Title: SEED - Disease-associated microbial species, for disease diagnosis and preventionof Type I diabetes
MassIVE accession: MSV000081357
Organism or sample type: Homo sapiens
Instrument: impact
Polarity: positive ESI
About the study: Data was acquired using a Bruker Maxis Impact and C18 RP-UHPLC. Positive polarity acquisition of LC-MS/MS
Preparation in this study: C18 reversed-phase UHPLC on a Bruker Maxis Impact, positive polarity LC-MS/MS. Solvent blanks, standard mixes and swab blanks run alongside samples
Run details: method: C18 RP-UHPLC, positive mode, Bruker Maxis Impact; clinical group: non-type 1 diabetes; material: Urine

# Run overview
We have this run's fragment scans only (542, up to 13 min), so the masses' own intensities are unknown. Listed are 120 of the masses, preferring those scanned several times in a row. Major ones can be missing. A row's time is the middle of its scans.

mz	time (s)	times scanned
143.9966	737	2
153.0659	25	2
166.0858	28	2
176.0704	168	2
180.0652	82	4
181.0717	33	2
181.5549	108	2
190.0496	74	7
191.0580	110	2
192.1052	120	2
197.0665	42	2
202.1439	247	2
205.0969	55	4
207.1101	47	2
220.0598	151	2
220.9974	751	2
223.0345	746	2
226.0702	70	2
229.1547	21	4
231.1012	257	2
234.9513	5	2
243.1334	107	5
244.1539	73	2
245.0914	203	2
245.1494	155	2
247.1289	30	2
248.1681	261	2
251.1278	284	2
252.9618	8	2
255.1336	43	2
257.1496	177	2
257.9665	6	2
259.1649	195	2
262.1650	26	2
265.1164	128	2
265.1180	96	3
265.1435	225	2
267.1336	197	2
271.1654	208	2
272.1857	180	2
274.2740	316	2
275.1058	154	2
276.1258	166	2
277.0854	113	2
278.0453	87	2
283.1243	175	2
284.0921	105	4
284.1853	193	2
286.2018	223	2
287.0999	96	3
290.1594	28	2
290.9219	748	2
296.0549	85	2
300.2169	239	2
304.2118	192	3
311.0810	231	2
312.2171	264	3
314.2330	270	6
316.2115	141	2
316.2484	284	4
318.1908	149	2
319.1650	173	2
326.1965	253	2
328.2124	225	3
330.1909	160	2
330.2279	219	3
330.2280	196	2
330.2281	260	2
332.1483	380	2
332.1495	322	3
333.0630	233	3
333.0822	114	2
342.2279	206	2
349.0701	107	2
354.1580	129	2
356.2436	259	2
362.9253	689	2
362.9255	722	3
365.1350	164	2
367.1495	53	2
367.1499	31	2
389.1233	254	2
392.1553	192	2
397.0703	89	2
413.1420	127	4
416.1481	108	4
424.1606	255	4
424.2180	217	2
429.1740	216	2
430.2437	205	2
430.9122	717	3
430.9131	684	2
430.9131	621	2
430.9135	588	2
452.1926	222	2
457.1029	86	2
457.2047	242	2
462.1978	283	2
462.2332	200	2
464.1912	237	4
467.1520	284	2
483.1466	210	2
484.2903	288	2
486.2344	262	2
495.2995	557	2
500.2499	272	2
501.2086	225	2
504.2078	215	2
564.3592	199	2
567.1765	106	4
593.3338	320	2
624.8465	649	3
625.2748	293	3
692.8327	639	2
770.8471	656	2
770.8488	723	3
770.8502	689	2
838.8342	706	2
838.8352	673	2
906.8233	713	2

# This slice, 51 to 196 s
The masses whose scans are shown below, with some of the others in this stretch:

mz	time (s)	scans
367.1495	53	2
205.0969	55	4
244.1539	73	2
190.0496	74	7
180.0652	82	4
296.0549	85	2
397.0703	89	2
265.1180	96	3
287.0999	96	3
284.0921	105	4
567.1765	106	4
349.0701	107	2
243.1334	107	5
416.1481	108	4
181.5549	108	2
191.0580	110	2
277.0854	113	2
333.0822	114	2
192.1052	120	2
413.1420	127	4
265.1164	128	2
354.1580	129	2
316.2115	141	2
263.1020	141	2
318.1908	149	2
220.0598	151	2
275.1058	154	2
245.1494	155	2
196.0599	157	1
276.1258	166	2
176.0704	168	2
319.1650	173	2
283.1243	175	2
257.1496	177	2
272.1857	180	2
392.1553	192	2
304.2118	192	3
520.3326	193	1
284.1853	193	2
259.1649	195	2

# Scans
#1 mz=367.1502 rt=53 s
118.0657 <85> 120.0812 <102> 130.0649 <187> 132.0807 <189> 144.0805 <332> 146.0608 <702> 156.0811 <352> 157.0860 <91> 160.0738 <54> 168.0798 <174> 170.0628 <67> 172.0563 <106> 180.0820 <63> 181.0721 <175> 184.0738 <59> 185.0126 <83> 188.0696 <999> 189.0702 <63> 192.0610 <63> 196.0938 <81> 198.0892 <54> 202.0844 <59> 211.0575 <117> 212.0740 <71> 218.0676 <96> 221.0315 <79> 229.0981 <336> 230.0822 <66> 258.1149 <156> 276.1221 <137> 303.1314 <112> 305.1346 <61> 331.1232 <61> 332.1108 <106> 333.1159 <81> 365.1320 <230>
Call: [M+H]+ of C17H22N2O7. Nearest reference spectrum 1-beta-D-Glucopyranosyl-L-tryptophan, NC(Cc1cn(C2OC(CO)C(O)C(O)C2O)c2ccccc12)C(=O)O; the fit is partial, so an isomer is as likely. Compound class: Nucleosides, nucleotides, and analogues > Nucleoside and nucleotide analogues.
Assigned peaks: 118.0657 = C8H8N+ | 130.0649 = C9H8N+ | 132.0807 = C9H10N+ | 144.0805 = C10H10N+ | 146.0608 = C9H8NO+ | 156.0811 = C11H10N+ | 168.0798 = C12H10N+ | 180.0820 = C13H10N+ | 188.0696 = C11H10NO2+ | 218.0676 = C8H12NO6+ | 229.0981 = C13H13N2O2+ | 230.0822 = C13H12NO3+ | 276.1221 = C15H18NO4+ (C2H5NO3 lost) | 332.1108 = C17H18NO6+ (H2O + NH3 lost)

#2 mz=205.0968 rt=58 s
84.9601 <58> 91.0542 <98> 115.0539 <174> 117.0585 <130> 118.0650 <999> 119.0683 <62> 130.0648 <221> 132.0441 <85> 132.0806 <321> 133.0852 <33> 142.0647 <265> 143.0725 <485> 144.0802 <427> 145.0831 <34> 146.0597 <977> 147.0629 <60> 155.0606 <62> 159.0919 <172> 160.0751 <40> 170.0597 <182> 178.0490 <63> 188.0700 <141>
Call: Neutral formula C11H12N2O2 ([M+H]+); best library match Tryptophan, SMILES NC(Cc1c[nH]c2ccccc12)C(=O)O.
Assigned peaks: 91.0542 = C7H7+ | 115.0539 = C9H7+ (C2H6N2O2 lost) | 118.0650 = C8H8N+ (*c1c[nH]c2ccccc12) | 130.0648 = C9H8N+ indolylmethyl (quinolinium) | 132.0806 = C9H10N+ (*Cc1c[nH]c2ccccc12) | 142.0647 = C10H8N+ (CH5NO2 lost) | 144.0802 = C10H10N+ (CH3NO2 lost) | 146.0597 = C9H8NO+ (C2H5NO lost) | 159.0919 = C10H11N2+ tryptophan immonium | 170.0597 = C11H8NO+ (H2O + NH3 lost) | 188.0700 = C11H10NO2+ (NH3 lost)

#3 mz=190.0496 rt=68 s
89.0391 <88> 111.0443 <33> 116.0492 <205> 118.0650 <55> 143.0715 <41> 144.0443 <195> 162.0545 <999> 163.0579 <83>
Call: Level 3: C10H7NO3 | [M+H]+ | Kynurenic acid or isomer | c1ccc2c(=O)cc(C(=O)O)[nH]c2c1 Could also be 1-oxo-1,2-dihydroisoquinoline-3-carboxylic acid (O=C(O)c1cc2ccccc2c(=O)[nH]1). Class: Organoheterocyclic compounds / Quinolines and derivatives.
Assigned peaks: 89.0391 = C7H5+ | 116.0492 = C8H6N+ (C2H2O3 lost) | 144.0443 = C9H6NO+ (CH2O2 lost) | 162.0545 = C9H8NO2+ (CO lost)

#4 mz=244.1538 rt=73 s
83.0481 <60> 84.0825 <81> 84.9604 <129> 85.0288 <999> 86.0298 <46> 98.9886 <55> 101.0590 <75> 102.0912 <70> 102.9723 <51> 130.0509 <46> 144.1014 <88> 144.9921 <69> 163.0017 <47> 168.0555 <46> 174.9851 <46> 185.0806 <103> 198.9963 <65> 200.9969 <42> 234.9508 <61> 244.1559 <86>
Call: CAR 5:1, C12H21NO4, [M+H]+; acylcarnitine by its class-specific fragments.
Assigned peaks: 83.0481 = C5H7O+ | 85.0288 = C4H5O2+ | 101.0590 = C5H9O2+ | 102.0912 = C5H12NO+ | 130.0509 = C5H8NO3+ | 144.1014 = C7H14NO2+ | 185.0806 = C9H13O4+ (C3H9N lost) | 244.1559 = precursor

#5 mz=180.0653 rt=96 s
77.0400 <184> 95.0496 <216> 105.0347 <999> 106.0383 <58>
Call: Ion formula C9H10NO3+; adduct and structure open. Likely class: Benzene and substituted derivatives.
Assigned peaks: 95.0496 = C6H7O+ (C3H3NO2 lost) | 105.0347 = C7H5O+ (C2H5NO2 lost)

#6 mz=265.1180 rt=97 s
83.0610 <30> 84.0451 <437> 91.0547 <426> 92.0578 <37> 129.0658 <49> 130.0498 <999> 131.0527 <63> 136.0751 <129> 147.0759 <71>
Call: Phenylacetylglutamine, C13H16N2O4, [M+H]+, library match (level 2). SMILES NC(=O)CCC(NC(=O)Cc1ccccc1)C(=O)O.
Assigned peaks: 83.0610 = C4H7N2+ | 84.0451 = C4H6NO+ | 91.0547 = C7H7+ benzyl/tropylium | 129.0658 = C5H9N2O2+ | 130.0498 = C5H8NO3+ (*C(CCC(N)=O)C(=O)O) | 136.0751 = C8H10NO+ (*NC(=O)Cc1ccccc1) | 147.0759 = C5H11N2O3+ (*NC(CCC(N)=O)C(=O)O)

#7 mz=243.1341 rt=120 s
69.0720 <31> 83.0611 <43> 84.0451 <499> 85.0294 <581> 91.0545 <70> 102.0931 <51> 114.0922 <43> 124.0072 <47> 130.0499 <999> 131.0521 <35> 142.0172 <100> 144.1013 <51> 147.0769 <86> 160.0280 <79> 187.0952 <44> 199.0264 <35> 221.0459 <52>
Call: C11H19N2O4+; most likely C11H18N2O4 as [M+H]+. No structure assigned. Likely class: Carboxylic acids and derivatives.
Assigned peaks: 83.0611 = C4H7N2+ | 84.0451 = C4H6NO+ | 85.0294 = C4H5O2+ | 91.0545 = C7H7+ | 114.0922 = C6H12NO+ | 130.0499 = C5H8NO3+ | 144.1013 = C7H14NO2+ (C4H5NO2 lost) | 147.0769 = C5H11N2O3+ (C6H8O lost) | 187.0952 = C9H15O4+ (C2H4N2 lost)
Ranked candidates for C11H18N2O4 [M+H]+: 5-amino-2-(hex-2-enoylamino)-5-oxopentanoic acid, CCCC=CC(=O)NC(CCC(N)=O)C(=O)O (in silico) 19% | none of these 81%

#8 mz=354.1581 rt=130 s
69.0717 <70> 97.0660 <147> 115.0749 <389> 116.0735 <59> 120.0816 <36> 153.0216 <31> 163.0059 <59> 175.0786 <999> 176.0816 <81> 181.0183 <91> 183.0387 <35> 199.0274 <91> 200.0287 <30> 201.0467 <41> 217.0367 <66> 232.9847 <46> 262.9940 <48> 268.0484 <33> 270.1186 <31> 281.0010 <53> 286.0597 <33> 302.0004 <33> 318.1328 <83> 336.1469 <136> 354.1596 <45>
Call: Best ion formula, uncertain: C14H28NO7S+. This scan alone may not settle the call.
Assigned peaks: 97.0660 = C6H9O+ | 115.0749 = C6H11O2+ | 163.0059 = C5H7O4S+ | 175.0786 = C8H15O2S+ | 199.0274 = C5H11O6S+ | 217.0367 = C5H13O7S+ | 336.1469 = C14H26NO6S+ (H2O lost) | 354.1596 = precursor

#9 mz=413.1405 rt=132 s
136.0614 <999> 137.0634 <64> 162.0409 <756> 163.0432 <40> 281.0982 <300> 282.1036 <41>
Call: Level 2: N6-Threonylcarbamoyladenosine | C15H20N6O8 | [M+H]+ | CC(O)C(NC(=O)Nc1ncnc2c1ncn2C1OC(CO)C(O)C1O)C(=O)O. Class: Nucleosides, nucleotides, and analogues > Purine nucleosides.

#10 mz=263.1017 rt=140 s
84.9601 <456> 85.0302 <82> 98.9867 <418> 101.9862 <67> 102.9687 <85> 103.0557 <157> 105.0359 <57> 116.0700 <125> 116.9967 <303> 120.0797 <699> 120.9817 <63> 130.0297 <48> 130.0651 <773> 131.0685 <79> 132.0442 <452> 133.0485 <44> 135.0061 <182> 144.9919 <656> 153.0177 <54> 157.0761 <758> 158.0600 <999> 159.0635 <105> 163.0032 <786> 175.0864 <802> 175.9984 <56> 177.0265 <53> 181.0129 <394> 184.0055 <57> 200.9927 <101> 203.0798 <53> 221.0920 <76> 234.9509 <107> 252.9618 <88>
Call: C13H15N2O4+; most likely C13H14N2O4 as [M+H]+. No structure assigned.
Assigned peaks: 116.0700 = C5H10NO2+ | 120.0797 = C8H10N+ | 130.0651 = C9H8N+ | 132.0442 = C8H6NO+ | 153.0177 = C7H5O4+ | 157.0761 = C10H9N2+ | 158.0600 = C10H8NO+ | 175.0864 = C10H11N2O+ (C3H4O3 lost) | 221.0920 = C11H13N2O3+ (C2H2O lost)

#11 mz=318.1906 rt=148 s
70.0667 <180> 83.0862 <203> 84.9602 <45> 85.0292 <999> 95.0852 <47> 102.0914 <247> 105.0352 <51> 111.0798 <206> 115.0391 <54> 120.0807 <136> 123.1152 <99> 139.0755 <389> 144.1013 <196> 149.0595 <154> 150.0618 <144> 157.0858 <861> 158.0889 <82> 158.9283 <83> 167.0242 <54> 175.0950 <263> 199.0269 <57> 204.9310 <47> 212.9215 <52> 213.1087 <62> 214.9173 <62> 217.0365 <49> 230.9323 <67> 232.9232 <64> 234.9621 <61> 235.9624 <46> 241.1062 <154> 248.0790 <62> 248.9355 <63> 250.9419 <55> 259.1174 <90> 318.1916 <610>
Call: CAR 8:1;O2, C15H27NO6, [M+H]+; acylcarnitine by its class-specific fragments. Only the carbons, unsaturation and extra oxygens of the chain are known.
Assigned peaks: 83.0862 = C6H11+ | 85.0292 = C4H5O2+ | 95.0852 = C7H11+ | 102.0914 = C5H12NO+ | 111.0798 = C7H11O+ | 115.0391 = C5H7O3+ | 120.0807 = C8H10N+ | 139.0755 = C8H11O2+ | 144.1013 = C7H14NO2+ | 149.0595 = C9H9O2+ | 157.0858 = C8H13O3+ | 241.1062 = C12H17O5+ | 259.1174 = C12H19O6+ (C3H9N lost) | 318.1916 = precursor

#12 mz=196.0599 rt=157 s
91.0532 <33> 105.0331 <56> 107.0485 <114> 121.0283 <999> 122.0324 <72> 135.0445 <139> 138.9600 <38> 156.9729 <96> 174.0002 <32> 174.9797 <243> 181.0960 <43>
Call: Ion formula C9H10NO4+; adduct and structure open.
Assigned peaks: 105.0331 = C7H5O+ (C2H5NO3 lost) | 107.0485 = C7H7O+ (C2H3NO3 lost) | 121.0283 = C7H5O2+ (C2H5NO2 lost) | 135.0445 = C8H7O2+ (CH3NO2 lost)

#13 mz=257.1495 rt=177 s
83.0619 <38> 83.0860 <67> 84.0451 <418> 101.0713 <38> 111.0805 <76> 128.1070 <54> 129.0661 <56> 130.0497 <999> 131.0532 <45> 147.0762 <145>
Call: C12H21N2O4+; most likely C12H20N2O4 as [M+H]+. No structure assigned.
Assigned peaks: 83.0860 = C6H11+ | 84.0451 = C4H6NO+ | 111.0805 = C7H11O+ | 128.1070 = C7H14NO+ | 129.0661 = C5H9N2O2+ | 130.0497 = C5H8NO3+ | 147.0762 = C5H11N2O3+
Ranked candidates for C12H20N2O4 [M+H]+: N(2)-[(2E)-3-methylhex-2-enoyl]-glutamine, CCCC(C)=CC(=O)NC(CCC(N)=O)C(=O)O 17% | 5-amino-2-(hept-2-enoylamino)-5-oxopentanoic acid, CCCCC=CC(=O)NC(CCC(N)=O)C(=O)O (in silico) 6% | none of these 77%

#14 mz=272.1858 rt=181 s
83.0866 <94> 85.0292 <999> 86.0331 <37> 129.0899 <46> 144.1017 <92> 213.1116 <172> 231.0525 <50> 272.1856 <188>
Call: CAR 7:1, C14H25NO4, [M+H]+; acylcarnitine by its class-specific fragments.
Assigned peaks: 83.0866 = C6H11+ | 85.0292 = C4H5O2+ | 129.0899 = C7H13O2+ | 144.1017 = C7H14NO2+ | 213.1116 = C11H17O4+ (C3H9N lost) | 272.1856 = precursor

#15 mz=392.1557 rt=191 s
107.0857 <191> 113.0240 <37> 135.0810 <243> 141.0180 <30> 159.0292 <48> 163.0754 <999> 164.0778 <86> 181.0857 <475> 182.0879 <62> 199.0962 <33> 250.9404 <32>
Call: C16H26NO10+; most likely C16H22O10 as [M+NH4]+. No structure assigned.
Assigned peaks: 107.0857 = C8H11+ | 135.0810 = C9H11O+ | 159.0292 = C6H7O5+ | 163.0754 = C10H11O2+ | 181.0857 = C10H13O3+
Ranked candidates for C16H22O10 [M+NH4]+: CC(=CC1C(C(=O)OC2OC(C(=O)O)C(O)C(O)C2O)C1(C)C)C(=O)O 13% | none of these 87%

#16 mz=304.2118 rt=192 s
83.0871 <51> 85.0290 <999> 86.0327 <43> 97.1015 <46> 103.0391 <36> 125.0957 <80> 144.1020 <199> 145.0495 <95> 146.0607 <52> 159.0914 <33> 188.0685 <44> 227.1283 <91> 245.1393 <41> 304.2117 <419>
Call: Lipid: CAR 8:0;O (C15H29NO5, [M+H]+). Only the carbons, unsaturation and extra oxygens of the chain are known.
Assigned peaks: 85.0290 = C4H5O2+ | 97.1015 = C7H13+ | 125.0957 = C8H13O+ | 144.1020 = C7H14NO2+ | 145.0495 = C6H9O4+ | 146.0607 = C9H8NO+ | 227.1283 = C12H19O4+ | 245.1393 = C12H21O5+ (C3H9N lost) | 304.2117 = precursor

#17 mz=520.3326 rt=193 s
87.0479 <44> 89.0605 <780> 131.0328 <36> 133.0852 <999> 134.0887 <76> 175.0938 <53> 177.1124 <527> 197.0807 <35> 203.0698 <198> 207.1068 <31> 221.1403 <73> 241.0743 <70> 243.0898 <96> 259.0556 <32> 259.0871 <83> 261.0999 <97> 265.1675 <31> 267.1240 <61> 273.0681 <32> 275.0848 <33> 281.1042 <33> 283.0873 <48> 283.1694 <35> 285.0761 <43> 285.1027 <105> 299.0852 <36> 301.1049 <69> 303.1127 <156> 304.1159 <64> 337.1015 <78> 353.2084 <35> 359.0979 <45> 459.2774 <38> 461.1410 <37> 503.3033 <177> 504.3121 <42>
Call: C22H46O12, seen as [M+NH4]+; assigned to undecaethylene glycol, OCCOCCOCCOCCOCCOCCOCCOCCOCCOCCOCCO.
Assigned peaks: 89.0605 = C4H9O2+ (*CCOCCO) | 133.0852 = C6H13O3+ (*CCOCCOCCO) | 177.1124 = C8H17O4+ (*CCOCCOCCOCCO) | 203.0698 = C12H11O3+ | 221.1403 = C10H21O5+ (*CCOCCOCCOCCOCCO) | 267.1240 = C14H19O5+ | 503.3033 = C22H47O12+ (NH3 lost)
Ranked candidates for C22H46O12 [M+NH4]+: undecaethylene glycol, OCCOCCOCCOCCOCCOCCOCCOCCOCCOCCOCCO 90% | none of these 10%

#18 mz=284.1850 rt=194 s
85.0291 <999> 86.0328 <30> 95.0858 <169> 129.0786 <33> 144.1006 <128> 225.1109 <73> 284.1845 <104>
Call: acylcarnitine; CAR 8:2; C15H25NO4; [M+H]+.
Assigned peaks: 85.0291 = C4H5O2+ | 95.0858 = C7H11+ | 225.1109 = C12H17O4+ (C3H9N lost) | 284.1845 = precursor

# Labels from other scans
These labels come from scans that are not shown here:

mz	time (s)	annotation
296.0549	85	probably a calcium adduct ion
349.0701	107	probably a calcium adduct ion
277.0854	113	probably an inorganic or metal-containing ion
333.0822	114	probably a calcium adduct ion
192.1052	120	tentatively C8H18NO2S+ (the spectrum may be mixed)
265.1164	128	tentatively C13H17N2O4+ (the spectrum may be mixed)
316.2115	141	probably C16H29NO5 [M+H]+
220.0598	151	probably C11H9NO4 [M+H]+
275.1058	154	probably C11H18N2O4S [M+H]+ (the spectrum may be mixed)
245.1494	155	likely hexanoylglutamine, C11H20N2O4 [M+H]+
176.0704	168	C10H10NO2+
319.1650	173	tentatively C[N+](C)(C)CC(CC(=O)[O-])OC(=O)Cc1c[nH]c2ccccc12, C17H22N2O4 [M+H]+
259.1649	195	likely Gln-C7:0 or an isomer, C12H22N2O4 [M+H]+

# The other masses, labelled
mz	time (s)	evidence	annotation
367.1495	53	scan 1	tentatively 1-beta-D-Glucopyranosyl-L-tryptophan or an isomer, C17H22N2O7 [M+H]+
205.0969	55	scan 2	putatively Tryptophan, C11H12N2O2 [M+H]+
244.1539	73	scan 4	CAR 5:1, C12H21NO4 [M+H]+
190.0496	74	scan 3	tentatively Kynurenic acid or an isomer, C10H7NO3 [M+H]+
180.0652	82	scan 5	C9H10NO3+
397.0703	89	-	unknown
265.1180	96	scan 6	putatively Phenylacetylglutamine, C13H16N2O4 [M+H]+
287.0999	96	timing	probably [M+Na]+ of the molecule that gives 265.1180 (putatively Phenylacetylglutamine)
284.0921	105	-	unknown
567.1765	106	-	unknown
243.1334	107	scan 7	probably C11H18N2O4 [M+H]+
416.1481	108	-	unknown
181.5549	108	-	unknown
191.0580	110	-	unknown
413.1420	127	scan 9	putatively N6-Threonylcarbamoyladenosine, C15H20N6O8 [M+H]+
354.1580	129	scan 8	tentatively C14H28NO7S+
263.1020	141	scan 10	probably C13H14N2O4 [M+H]+
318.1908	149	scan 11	CAR 8:1;O2, C15H27NO6 [M+H]+
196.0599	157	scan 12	C9H10NO4+
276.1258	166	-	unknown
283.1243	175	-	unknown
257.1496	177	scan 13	probably C12H20N2O4 [M+H]+
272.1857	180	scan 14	CAR 7:1, C14H25NO4 [M+H]+
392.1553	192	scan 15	probably C16H22O10 [M+NH4]+
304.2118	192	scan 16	CAR 8:0;O, C15H29NO5 [M+H]+
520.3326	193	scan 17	undecaethylene glycol, C22H46O12 [M+NH4]+, usually a lab contaminant
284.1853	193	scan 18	CAR 8:2, C15H25NO4 [M+H]+

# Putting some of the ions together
- At 96 s, 2 masses probably come from one molecule, putatively Phenylacetylglutamine (C13H16N2O4): 265.1180 [M+H]+ and 287.0999 [M+Na]+.